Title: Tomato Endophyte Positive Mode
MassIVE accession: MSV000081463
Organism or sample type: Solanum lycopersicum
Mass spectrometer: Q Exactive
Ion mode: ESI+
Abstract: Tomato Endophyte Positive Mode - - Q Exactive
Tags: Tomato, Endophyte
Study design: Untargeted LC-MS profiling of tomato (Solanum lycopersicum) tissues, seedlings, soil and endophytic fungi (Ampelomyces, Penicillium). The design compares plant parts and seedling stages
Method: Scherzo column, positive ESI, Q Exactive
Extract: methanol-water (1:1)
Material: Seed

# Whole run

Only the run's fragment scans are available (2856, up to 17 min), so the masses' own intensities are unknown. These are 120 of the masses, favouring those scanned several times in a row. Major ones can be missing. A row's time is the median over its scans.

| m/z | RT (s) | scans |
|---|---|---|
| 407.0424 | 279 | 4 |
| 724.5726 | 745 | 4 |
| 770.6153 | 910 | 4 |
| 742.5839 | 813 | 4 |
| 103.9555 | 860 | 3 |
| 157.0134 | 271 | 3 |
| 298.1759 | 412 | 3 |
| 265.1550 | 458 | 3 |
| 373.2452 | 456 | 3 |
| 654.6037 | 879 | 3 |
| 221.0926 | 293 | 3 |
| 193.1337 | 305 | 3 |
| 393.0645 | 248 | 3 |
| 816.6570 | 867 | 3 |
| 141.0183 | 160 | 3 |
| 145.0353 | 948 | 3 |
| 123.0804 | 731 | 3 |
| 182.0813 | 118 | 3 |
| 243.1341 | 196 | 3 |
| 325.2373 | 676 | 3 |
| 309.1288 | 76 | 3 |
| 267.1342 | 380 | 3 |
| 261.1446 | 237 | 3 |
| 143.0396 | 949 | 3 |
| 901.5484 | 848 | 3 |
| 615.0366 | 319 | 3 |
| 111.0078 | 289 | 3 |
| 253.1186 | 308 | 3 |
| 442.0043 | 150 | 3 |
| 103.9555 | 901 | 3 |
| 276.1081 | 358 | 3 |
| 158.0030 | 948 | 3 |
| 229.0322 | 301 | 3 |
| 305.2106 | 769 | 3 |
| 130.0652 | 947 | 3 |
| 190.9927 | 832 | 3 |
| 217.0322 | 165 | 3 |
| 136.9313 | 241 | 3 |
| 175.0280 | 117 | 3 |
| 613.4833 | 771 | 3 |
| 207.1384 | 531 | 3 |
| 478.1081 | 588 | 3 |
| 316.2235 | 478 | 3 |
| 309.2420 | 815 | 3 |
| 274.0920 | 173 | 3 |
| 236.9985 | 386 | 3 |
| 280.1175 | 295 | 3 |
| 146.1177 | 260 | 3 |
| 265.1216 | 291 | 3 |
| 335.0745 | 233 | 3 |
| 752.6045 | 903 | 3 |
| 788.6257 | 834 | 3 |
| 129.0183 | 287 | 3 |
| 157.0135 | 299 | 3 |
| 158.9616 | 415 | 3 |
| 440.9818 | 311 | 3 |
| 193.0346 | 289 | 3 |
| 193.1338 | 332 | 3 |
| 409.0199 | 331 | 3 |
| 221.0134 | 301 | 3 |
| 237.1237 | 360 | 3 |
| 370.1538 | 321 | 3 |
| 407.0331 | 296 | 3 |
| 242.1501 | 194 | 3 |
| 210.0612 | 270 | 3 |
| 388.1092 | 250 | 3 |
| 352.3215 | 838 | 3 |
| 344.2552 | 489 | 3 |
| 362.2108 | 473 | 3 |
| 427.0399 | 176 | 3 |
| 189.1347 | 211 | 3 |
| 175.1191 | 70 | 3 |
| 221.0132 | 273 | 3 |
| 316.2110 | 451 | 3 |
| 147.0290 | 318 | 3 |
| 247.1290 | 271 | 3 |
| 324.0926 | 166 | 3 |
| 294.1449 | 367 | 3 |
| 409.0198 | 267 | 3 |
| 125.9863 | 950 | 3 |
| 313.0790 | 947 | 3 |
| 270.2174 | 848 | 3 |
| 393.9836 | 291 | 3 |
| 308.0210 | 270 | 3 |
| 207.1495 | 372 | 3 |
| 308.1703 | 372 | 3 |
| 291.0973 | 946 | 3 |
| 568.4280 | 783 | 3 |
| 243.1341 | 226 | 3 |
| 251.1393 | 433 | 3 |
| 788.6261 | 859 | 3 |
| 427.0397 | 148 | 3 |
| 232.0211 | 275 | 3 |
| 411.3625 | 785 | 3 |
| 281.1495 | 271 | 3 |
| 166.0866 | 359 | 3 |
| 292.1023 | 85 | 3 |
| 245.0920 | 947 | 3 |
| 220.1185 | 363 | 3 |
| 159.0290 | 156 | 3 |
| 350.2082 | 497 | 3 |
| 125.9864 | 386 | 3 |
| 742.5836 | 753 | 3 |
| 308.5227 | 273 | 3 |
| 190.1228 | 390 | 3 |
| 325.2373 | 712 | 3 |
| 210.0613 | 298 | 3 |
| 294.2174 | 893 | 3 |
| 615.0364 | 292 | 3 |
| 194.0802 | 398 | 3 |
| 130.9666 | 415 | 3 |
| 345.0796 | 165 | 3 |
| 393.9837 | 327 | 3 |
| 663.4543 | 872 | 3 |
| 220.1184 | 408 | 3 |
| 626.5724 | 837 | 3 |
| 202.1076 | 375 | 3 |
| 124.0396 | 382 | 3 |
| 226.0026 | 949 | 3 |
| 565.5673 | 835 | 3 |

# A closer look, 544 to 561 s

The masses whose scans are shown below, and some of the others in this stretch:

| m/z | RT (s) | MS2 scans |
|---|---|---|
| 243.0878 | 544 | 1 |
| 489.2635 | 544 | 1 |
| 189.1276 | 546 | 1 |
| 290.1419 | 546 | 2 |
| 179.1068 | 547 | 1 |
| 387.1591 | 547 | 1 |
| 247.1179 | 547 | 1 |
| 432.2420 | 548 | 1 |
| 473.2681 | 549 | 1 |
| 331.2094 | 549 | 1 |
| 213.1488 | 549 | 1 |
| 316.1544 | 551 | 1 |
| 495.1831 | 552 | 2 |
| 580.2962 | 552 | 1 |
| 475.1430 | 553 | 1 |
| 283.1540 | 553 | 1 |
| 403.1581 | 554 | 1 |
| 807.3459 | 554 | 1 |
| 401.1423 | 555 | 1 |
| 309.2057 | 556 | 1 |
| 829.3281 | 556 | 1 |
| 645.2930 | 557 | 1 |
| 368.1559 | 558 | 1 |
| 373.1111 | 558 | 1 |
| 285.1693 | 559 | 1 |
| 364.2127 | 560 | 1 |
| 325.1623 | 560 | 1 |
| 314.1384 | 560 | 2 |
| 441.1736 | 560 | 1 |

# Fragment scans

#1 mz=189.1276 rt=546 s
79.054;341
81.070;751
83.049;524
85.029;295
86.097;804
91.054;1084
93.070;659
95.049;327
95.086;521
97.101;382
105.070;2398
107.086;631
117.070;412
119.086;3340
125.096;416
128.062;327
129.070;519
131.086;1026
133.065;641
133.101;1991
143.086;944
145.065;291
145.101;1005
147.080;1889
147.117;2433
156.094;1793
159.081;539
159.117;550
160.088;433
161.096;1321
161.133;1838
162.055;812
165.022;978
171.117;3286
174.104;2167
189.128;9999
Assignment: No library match. No formula scored well. Mass differences fit H2O to 171.117, CO to 161.133, C2H2O to 147.117, C3H6 to 147.080. Fragments with one fitting formula: 171.117 C13H15+, 161.133 C12H17+, 159.117 C12H15+, 147.117 C11H15+, 145.101 C11H13+, 143.086 C11H11+, 133.101 C10H13+, 131.086 C10H11+, 129.070 C10H9+, 119.086 C9H11+, 117.070 C9H9+, 107.086 C8H11+, 105.070 C8H9+, 97.101 C7H13+, 95.086 C7H11+, 95.049 C6H7O+, 93.070 C7H9+, 91.054 C7H7+, 83.049 C5H7O+, 81.070 C6H9+, 79.054 C6H7+. Commonly read as 91.054 (benzyl or tropylium), though other structures fit.

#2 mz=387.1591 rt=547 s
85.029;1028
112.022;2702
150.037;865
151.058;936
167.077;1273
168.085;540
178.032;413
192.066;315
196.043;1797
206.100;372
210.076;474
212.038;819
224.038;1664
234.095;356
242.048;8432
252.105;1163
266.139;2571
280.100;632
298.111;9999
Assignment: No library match. Candidate ion formulas, none certain: C17H27N2O6S+, score 0.37. Fragments with one fitting formula: 85.029 C4H5O2+.

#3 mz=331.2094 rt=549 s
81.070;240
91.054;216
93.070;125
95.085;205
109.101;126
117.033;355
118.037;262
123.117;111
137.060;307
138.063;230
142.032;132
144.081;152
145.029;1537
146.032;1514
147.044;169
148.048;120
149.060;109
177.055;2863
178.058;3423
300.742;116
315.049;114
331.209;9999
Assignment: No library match. No formula scored well. Fragments with one fitting formula: 95.085 C7H11+, 91.054 C7H7+, 81.070 C6H9+.

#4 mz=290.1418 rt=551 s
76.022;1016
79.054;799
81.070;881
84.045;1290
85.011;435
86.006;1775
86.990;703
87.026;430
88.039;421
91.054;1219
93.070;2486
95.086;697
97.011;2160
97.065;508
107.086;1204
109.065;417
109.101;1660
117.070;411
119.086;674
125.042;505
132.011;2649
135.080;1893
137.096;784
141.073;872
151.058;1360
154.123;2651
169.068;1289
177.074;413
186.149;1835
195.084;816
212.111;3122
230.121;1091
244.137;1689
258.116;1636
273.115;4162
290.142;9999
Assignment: C13H24NO4S+; most likely C13H23NO4S as [M+H]+. No structure assigned. Class: Carboxylic acids and derivatives.
Chance of each structure for C13H23NO4S [M+H]+: COC(=O)CCCCCCCC1NC(C(=O)O)CS1 (in silico) 0.19; not listed 0.81
Peak assignments: 76.022 = C2H6NS+; 79.054 = C6H7+; 81.070 = C6H9+; 84.045 = C4H6NO+; 85.011 = C4H5S+; 86.006 = C3H4NS+; 86.990 = C3H3OS+; 87.026 = C4H7S+; 88.039 = C3H6NO2+; 91.054 = C7H7+; 93.070 = C7H9+; 95.086 = C7H11+; 97.011 = C5H5S+; 97.065 = C6H9O+; 107.086 = C8H11+; 109.065 = C7H9O+; 109.101 = C8H13+; 117.070 = C9H9+; 119.086 = C9H11+; 125.042 = C7H9S+; 132.011 = C4H6NO2S+; 135.080 = C9H11O+; 137.096 = C9H13O+; 141.073 = C8H13S+; 151.058 = C9H11S+; 154.123 = C9H16NO+; 169.068 = C9H13OS+; 177.074 = C11H13S+; 186.149 = C10H20NO2+; 195.084 = C11H15OS+; 212.111 = C11H18NOS+ loss of C2H6O3; 230.121 = C11H20NO2S+ loss of C2H4O2; 244.137 = C12H22NO2S+ loss of CH2O2; 258.116 = C12H20NO3S+ loss of CH4O; 273.115 = C13H21O4S+ loss of NH3; 290.142 = C13H24NO4S+ (precursor)

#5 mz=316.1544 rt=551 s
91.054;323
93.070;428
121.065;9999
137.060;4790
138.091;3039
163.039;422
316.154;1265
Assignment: C18H22NO4+; most likely C18H21NO4 as [M+H]+. No structure assigned. Class: Phenols.
Chance of each structure for C18H21NO4 [M+H]+: n-dihydroferuloyltyramine, COc1cc(CCC(=O)NCCc2ccc(O)cc2)ccc1O 0.46; not listed 0.54
Peak assignments: 93.070 = C7H9+; 121.065 = C8H9O+; 137.060 = C8H9O2+; 138.091 = C8H12NO+; 163.039 = C9H7O3+; 316.154 = C18H22NO4+ (precursor)

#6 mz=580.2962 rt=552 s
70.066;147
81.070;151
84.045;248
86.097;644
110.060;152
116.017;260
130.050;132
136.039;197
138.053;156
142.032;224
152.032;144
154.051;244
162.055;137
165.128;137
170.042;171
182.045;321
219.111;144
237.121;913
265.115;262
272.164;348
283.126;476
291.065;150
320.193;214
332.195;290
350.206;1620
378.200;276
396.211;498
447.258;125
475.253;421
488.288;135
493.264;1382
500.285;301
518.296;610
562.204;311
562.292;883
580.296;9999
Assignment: C25H43N5NaO9+; most likely C25H43N5O9 as [M+Na]+. No structure assigned.
Peak assignments: 70.066 = C4H8N+; 81.070 = C6H9+; 84.045 = C4H6NO+; 86.097 = C5H12N+; 110.060 = C6H8NO+; 130.050 = C5H8NO3+; 136.039 = C7H6NO2+; 138.053 = C5H9NNaO2+; 152.032 = C5H7NNaO3+; 154.051 = C7H8NO3+; 162.055 = C9H8NO2+; 165.128 = C11H17O+; 170.042 = C5H9NNaO4+; 182.045 = C8H8NO4+; 219.111 = C10H16N2NaO2+; 237.121 = C10H18N2NaO3+; 272.164 = C17H22NO2+; 350.206 = C16H29N3NaO4+; 475.253 = C22H36N4NaO6+; 518.296 = C24H41N5NaO6+ loss of CH2O3; 580.296 = C25H43N5NaO9+ (precursor)

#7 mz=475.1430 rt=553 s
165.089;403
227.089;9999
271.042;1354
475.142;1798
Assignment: C18H28NaO13+; most likely C18H28O13 as [M+Na]+. No structure assigned.
Peak assignments: 165.089 = C8H14NaO2+; 227.089 = C9H16NaO5+; 271.042 = C9H12NaO8+; 475.142 = C18H28NaO13+ (precursor)

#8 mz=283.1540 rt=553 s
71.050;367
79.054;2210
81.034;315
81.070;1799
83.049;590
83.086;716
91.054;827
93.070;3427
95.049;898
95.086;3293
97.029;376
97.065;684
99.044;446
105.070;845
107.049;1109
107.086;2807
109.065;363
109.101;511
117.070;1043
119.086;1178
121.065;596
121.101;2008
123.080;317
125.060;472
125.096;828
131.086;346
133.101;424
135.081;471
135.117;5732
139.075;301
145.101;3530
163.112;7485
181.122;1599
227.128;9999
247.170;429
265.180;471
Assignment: C15H23O5+; most likely C15H22O5 as [M+H]+. No structure assigned.
Peak assignments: 79.054 = C6H7+; 81.070 = C6H9+; 83.049 = C5H7O+; 83.086 = C6H11+; 91.054 = C7H7+; 93.070 = C7H9+; 95.049 = C6H7O+; 95.086 = C7H11+; 97.065 = C6H9O+; 99.044 = C5H7O2+; 105.070 = C8H9+; 107.049 = C7H7O+; 107.086 = C8H11+; 109.101 = C8H13+; 117.070 = C9H9+; 119.086 = C9H11+; 121.065 = C8H9O+; 121.101 = C9H13+; 125.060 = C7H9O2+; 125.096 = C8H13O+; 133.101 = C10H13+; 135.081 = C9H11O+; 135.117 = C10H15+; 145.101 = C11H13+; 163.112 = C11H15O+; 181.122 = C11H17O2+; 227.128 = C12H19O4+ loss of C3H4O

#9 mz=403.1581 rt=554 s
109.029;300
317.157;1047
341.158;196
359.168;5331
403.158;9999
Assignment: C16H28NaO10+; most likely C16H28O10 as [M+Na]+. No structure assigned.
Peak assignments: 109.029 = C6H5O2+; 317.157 = C13H26NaO7+ loss of C3H2O3; 359.168 = C15H28NaO8+ loss of CO2; 403.158 = C16H28NaO10+ (precursor)

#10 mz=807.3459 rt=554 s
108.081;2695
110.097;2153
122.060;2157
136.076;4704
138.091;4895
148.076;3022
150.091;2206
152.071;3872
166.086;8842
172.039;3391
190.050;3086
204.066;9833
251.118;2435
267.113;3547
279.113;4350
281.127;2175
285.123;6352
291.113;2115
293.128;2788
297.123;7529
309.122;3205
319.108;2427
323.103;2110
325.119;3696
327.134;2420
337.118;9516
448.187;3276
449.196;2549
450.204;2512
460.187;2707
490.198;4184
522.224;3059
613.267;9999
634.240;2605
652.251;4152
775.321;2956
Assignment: C41H51N4O13+; most likely C41H50N4O13 as [M+H]+. No structure assigned.
Chance of each structure for C41H50N4O13 [M+H]+: C=CC1=C(C)C(Cc2[nH]c(C3c4[nH]c(Cc5[nH]c(C=O)c(C)c5CCOC5OC(CO)C(O)C(O)C5O)c(C)c4C(=O)C3C(=O)OC)c(CCC(=O)O)c2C)NC1=O 0.47; not listed 0.53
Peak assignments: 108.081 = C7H10N+; 110.097 = C7H12N+; 122.060 = C7H8NO+; 136.076 = C8H10NO+; 138.091 = C8H12NO+; 148.076 = C9H10NO+; 150.091 = C9H12NO+; 152.071 = C8H10NO2+; 166.086 = C9H12NO2+; 172.039 = C10H6NO2+; 190.050 = C10H8NO3+; 204.066 = C11H10NO3+; 251.118 = C16H15N2O+; 267.113 = C16H15N2O2+; 279.113 = C17H15N2O2+; 281.127 = C14H19NO5+•; 285.123 = C16H17N2O3+; 291.113 = C18H15N2O2+; 293.128 = C18H17N2O2+; 297.123 = C17H17N2O3+; 309.122 = C18H17N2O3+; 319.108 = C19H15N2O3+; 323.103 = C18H15N2O4+; 325.119 = C18H17N2O4+; 327.134 = C18H19N2O4+; 337.118 = C19H17N2O4+; 448.187 = C25H26N3O5+; 450.204 = C25H28N3O5+; 460.187 = C26H26N3O5+; 490.198 = C27H28N3O6+; 522.224 = C28H32N3O7+; 634.240 = C33H36N3O10+; 652.251 = C33H38N3O11+; 775.321 = C40H47N4O12+ loss of CH4O

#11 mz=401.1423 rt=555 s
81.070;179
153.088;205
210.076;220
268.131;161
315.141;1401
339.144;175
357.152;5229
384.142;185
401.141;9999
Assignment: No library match. No formula scored well. Mass differences fit CO2 to 357.152, C3H2O3 to 315.141.

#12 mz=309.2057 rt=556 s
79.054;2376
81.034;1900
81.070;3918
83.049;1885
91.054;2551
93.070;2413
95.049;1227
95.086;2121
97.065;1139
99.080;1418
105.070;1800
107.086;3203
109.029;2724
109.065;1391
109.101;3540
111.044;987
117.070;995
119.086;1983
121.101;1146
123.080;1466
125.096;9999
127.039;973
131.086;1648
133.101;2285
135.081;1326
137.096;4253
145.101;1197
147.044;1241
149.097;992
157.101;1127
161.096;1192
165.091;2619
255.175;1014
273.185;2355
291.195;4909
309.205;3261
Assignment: Composition C18H29O4+; not identified further.
Peak assignments: 79.054 = C6H7+; 81.034 = C5H5O+; 81.070 = C6H9+; 83.049 = C5H7O+; 91.054 = C7H7+; 93.070 = C7H9+; 95.049 = C6H7O+; 95.086 = C7H11+; 97.065 = C6H9O+; 99.080 = C6H11O+; 105.070 = C8H9+; 107.086 = C8H11+; 109.029 = C6H5O2+; 109.065 = C7H9O+; 109.101 = C8H13+; 111.044 = C6H7O2+; 117.070 = C9H9+; 119.086 = C9H11+; 121.101 = C9H13+; 123.080 = C8H11O+; 125.096 = C8H13O+; 127.039 = C6H7O3+; 131.086 = C10H11+; 133.101 = C10H13+; 135.081 = C9H11O+; 137.096 = C9H13O+; 145.101 = C11H13+; 147.044 = C9H7O2+; 149.097 = C10H13O+; 157.101 = C12H13+; 161.096 = C11H13O+; 165.091 = C10H13O2+; 255.175 = C18H23O+ loss of 3 H2O; 273.185 = C18H25O2+ loss of 2 H2O; 291.195 = C18H27O3+ loss of H2O; 309.205 = C18H29O4+ (precursor)

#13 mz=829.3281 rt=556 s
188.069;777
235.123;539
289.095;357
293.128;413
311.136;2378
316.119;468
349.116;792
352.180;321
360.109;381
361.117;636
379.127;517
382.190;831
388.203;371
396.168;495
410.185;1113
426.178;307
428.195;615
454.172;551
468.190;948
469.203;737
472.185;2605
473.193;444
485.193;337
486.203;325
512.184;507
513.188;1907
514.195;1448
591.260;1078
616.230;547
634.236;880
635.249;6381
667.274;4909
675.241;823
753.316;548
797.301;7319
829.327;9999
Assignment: Appears at about the same time as scan 10, and together they fit one molecule, C41H50N4O13, as [M+H]+ there and [M+Na]+ here. [M+Na]+ of C41H50N4O13; a weak lead is C=CC1=C(C)C(Cc2[nH]c(C3c4[nH]c(Cc5[nH]c(C=O)c(C)c5CCOC5OC(CO)C(O)C(O)C5O)c(C)c4C(=O)C3C(=O)OC)c(CCC(=O)O)c2C)NC1=O or something close to it. Class: Tetrapyrroles and derivatives.
Chance of each structure for C41H50N4O13 [M+Na]+: C=CC1=C(C)C(Cc2[nH]c(C3c4[nH]c(Cc5[nH]c(C=O)c(C)c5CCOC5OC(CO)C(O)C(O)C5O)c(C)c4C(=O)C3C(=O)OC)c(CCC(=O)O)c2C)NC1=O 0.41; C=CC1=C(C)C(Cc2[nH]c(C3c4[nH]c(Cc5[nH]c(C=O)c(C)c5CCO)c(C)c4C(=O)C3C(=O)OC)c(CCC(=O)OC3OC(CO)C(O)C(O)C3O)c2C)NC1=O (in silico) 0.03; not listed 0.56
Peak assignments: 188.069 = C9H11NNaO2+; 235.123 = C16H15N2+; 316.119 = C17H18NO5+; 360.109 = C18H18NO7+; 428.195 = C24H27N3NaO3+; 454.172 = C21H28NO10+; 472.185 = C25H27N3NaO5+; 634.236 = C31H37N3NaO10+; 667.274 = C35H40N4NaO8+; 753.316 = C41H45N4O10+; 797.301 = C40H46N4NaO12+ loss of CH4O; 829.327 = C41H50N4NaO13+ (precursor)

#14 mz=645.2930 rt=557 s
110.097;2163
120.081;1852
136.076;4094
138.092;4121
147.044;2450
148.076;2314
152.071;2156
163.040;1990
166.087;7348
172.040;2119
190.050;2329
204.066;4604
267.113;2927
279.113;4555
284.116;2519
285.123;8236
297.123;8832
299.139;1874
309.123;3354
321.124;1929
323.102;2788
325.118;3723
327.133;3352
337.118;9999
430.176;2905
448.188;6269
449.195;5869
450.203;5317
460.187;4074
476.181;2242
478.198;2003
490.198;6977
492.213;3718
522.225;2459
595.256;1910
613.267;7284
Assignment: C35H41N4O8+; most likely C35H40N4O8 as [M+H]+. No structure assigned. Class: Tetrapyrroles and derivatives.
Peak assignments: 110.097 = C7H12N+; 120.081 = C8H10N+; 136.076 = C8H10NO+; 138.092 = C8H12NO+; 147.044 = C9H7O2+; 148.076 = C9H10NO+; 152.071 = C8H10NO2+; 163.040 = C9H7O3+; 166.087 = C9H12NO2+; 172.040 = C10H6NO2+; 190.050 = C10H8NO3+; 204.066 = C11H10NO3+; 267.113 = C16H15N2O2+; 279.113 = C17H15N2O2+; 284.116 = C16H16N2O3+•; 285.123 = C16H17N2O3+; 297.123 = C17H17N2O3+; 299.139 = C17H19N2O3+; 309.123 = C18H17N2O3+; 321.124 = C19H17N2O3+; 323.102 = C18H15N2O4+; 325.118 = C18H17N2O4+; 327.133 = C18H19N2O4+; 337.118 = C19H17N2O4+; 430.176 = C25H24N3O4+; 448.188 = C25H26N3O5+; 450.203 = C25H28N3O5+; 460.187 = C26H26N3O5+; 476.181 = C26H26N3O6+; 478.198 = C26H28N3O6+; 490.198 = C27H28N3O6+; 492.213 = C27H30N3O6+; 522.225 = C28H32N3O7+; 595.256 = C34H35N4O6+; 613.267 = C34H37N4O7+ loss of CH4O

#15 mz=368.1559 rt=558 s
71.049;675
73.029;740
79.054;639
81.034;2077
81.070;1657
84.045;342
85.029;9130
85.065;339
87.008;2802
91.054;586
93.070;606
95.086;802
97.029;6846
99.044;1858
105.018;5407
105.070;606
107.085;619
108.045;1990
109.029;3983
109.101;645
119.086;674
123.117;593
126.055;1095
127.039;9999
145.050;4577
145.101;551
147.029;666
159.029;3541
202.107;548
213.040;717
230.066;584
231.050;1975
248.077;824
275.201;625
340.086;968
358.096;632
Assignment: C14H26NO10+; most likely C14H22O10 as [M+NH4]+. No structure assigned.
Peak assignments: 71.049 = C4H7O+; 73.029 = C3H5O2+; 79.054 = C6H7+; 81.034 = C5H5O+; 81.070 = C6H9+; 85.029 = C4H5O2+; 87.008 = C3H3O3+; 91.054 = C7H7+; 93.070 = C7H9+; 95.086 = C7H11+; 97.029 = C5H5O2+; 99.044 = C5H7O2+; 105.018 = C3H5O4+; 105.070 = C8H9+; 107.085 = C8H11+; 109.029 = C6H5O2+; 109.101 = C8H13+; 119.086 = C9H11+; 123.117 = C9H15+; 127.039 = C6H7O3+; 145.050 = C6H9O4+; 145.101 = C11H13+; 147.029 = C5H7O5+; 159.029 = C6H7O5+; 202.107 = C9H16NO4+; 248.077 = C9H14NO7+

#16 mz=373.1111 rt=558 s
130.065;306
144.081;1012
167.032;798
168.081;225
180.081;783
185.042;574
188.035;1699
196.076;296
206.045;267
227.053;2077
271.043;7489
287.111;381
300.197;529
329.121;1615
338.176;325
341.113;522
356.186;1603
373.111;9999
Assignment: Appears at about the same time as scan 15, and together they fit one molecule, C14H22O10, as [M+NH4]+ there and [M+Na]+ here. That would make the ion C14H22NaO10+.
Chance of each structure for C14H22O10 [M+Na]+: CC(C)CC(=O)OC1OC(COC(=O)CC(=O)O)C(O)C(O)C1O (in silico) 0.08; CCC(C)C(=O)OC1OC(COC(=O)CC(=O)O)C(O)C(O)C1O (in silico) 0.03; not listed 0.89
Peak assignments: 167.032 = C6H8NaO4+; 185.042 = C6H10NaO5+; 227.053 = C8H12NaO6+; 271.043 = C9H12NaO8+; 287.111 = C11H20NaO7+ loss of C3H2O3; 329.121 = C13H22NaO8+ loss of CO2; 373.111 = C14H22NaO10+ (precursor)

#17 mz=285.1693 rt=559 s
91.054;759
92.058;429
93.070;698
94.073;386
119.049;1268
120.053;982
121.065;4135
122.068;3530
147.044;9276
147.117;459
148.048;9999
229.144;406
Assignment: Composition C15H25O5+; not identified further. This scan alone may not settle the call.
Peak assignments: 91.054 = C7H7+; 93.070 = C7H9+; 119.049 = C8H7O+; 121.065 = C8H9O+; 147.044 = C9H7O2+; 147.117 = C11H15+; 229.144 = C12H21O4+ loss of C3H4O

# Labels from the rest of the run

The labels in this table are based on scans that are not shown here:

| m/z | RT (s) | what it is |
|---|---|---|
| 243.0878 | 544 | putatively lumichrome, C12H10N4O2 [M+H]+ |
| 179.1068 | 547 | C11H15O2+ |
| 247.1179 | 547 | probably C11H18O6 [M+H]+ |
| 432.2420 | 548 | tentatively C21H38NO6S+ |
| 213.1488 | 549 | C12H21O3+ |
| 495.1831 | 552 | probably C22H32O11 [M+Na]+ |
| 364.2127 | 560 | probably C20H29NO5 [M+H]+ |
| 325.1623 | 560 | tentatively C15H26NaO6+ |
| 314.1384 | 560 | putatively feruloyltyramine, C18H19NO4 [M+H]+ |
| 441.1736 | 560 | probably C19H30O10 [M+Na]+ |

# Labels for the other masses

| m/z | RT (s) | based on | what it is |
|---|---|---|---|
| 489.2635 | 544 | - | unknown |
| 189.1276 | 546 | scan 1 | unknown |
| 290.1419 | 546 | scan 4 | probably C13H23NO4S [M+H]+ |
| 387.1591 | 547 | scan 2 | unknown |
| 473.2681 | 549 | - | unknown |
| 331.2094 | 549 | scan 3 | unknown |
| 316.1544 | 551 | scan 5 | probably C18H21NO4 [M+H]+ |
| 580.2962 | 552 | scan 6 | probably C25H43N5O9 [M+Na]+ |
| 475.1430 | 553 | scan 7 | probably C18H28O13 [M+Na]+ |
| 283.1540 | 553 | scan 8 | probably C15H22O5 [M+H]+ |
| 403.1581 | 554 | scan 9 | probably C16H28O10 [M+Na]+ |
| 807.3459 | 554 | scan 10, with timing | probably [M+H]+ of the molecule that gives 829.3281 (C41H50N4O13) |
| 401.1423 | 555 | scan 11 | unknown |
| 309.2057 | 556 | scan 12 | C18H29O4+ |
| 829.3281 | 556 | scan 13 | tentatively C=CC1=C(C)C(Cc2[nH]c(C3c4[nH]c(Cc5[nH]c(C=O)c(C)c5CCOC5OC(CO)C(O)C(O)C5O)c(C)c4C(=O)C3C(=O)OC)c(CCC(=O)O)c2C)NC1=O or an isomer, C41H50N4O13 [M+Na]+ |
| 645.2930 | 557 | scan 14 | probably C35H40N4O8 [M+H]+ |
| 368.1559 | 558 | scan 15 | probably C14H22O10 [M+NH4]+ |
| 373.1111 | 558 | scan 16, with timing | probably [M+Na]+ of the molecule that gives 368.1559 (C14H22O10) |
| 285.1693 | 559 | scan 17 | probably C15H25O5+ |

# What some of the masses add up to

- At 556 s, 2 masses probably come from one molecule, tentatively C=CC1=C(C)C(Cc2[nH]c(C3c4[nH]c(Cc5[nH]c(C=O)c(C)c5CCOC5OC(CO)C(O)C(O)C5O)c(C)c4C(=O)C3C(=O)OC)c(CCC(=O)O)c2C)NC1=O or an isomer (C41H50N4O13): 829.3281 [M+Na]+ and 807.3459 [M+H]+.
- At 558 s, 2 masses probably come from one molecule, C14H22O10: 368.1559 [M+NH4]+ and 373.1111 [M+Na]+.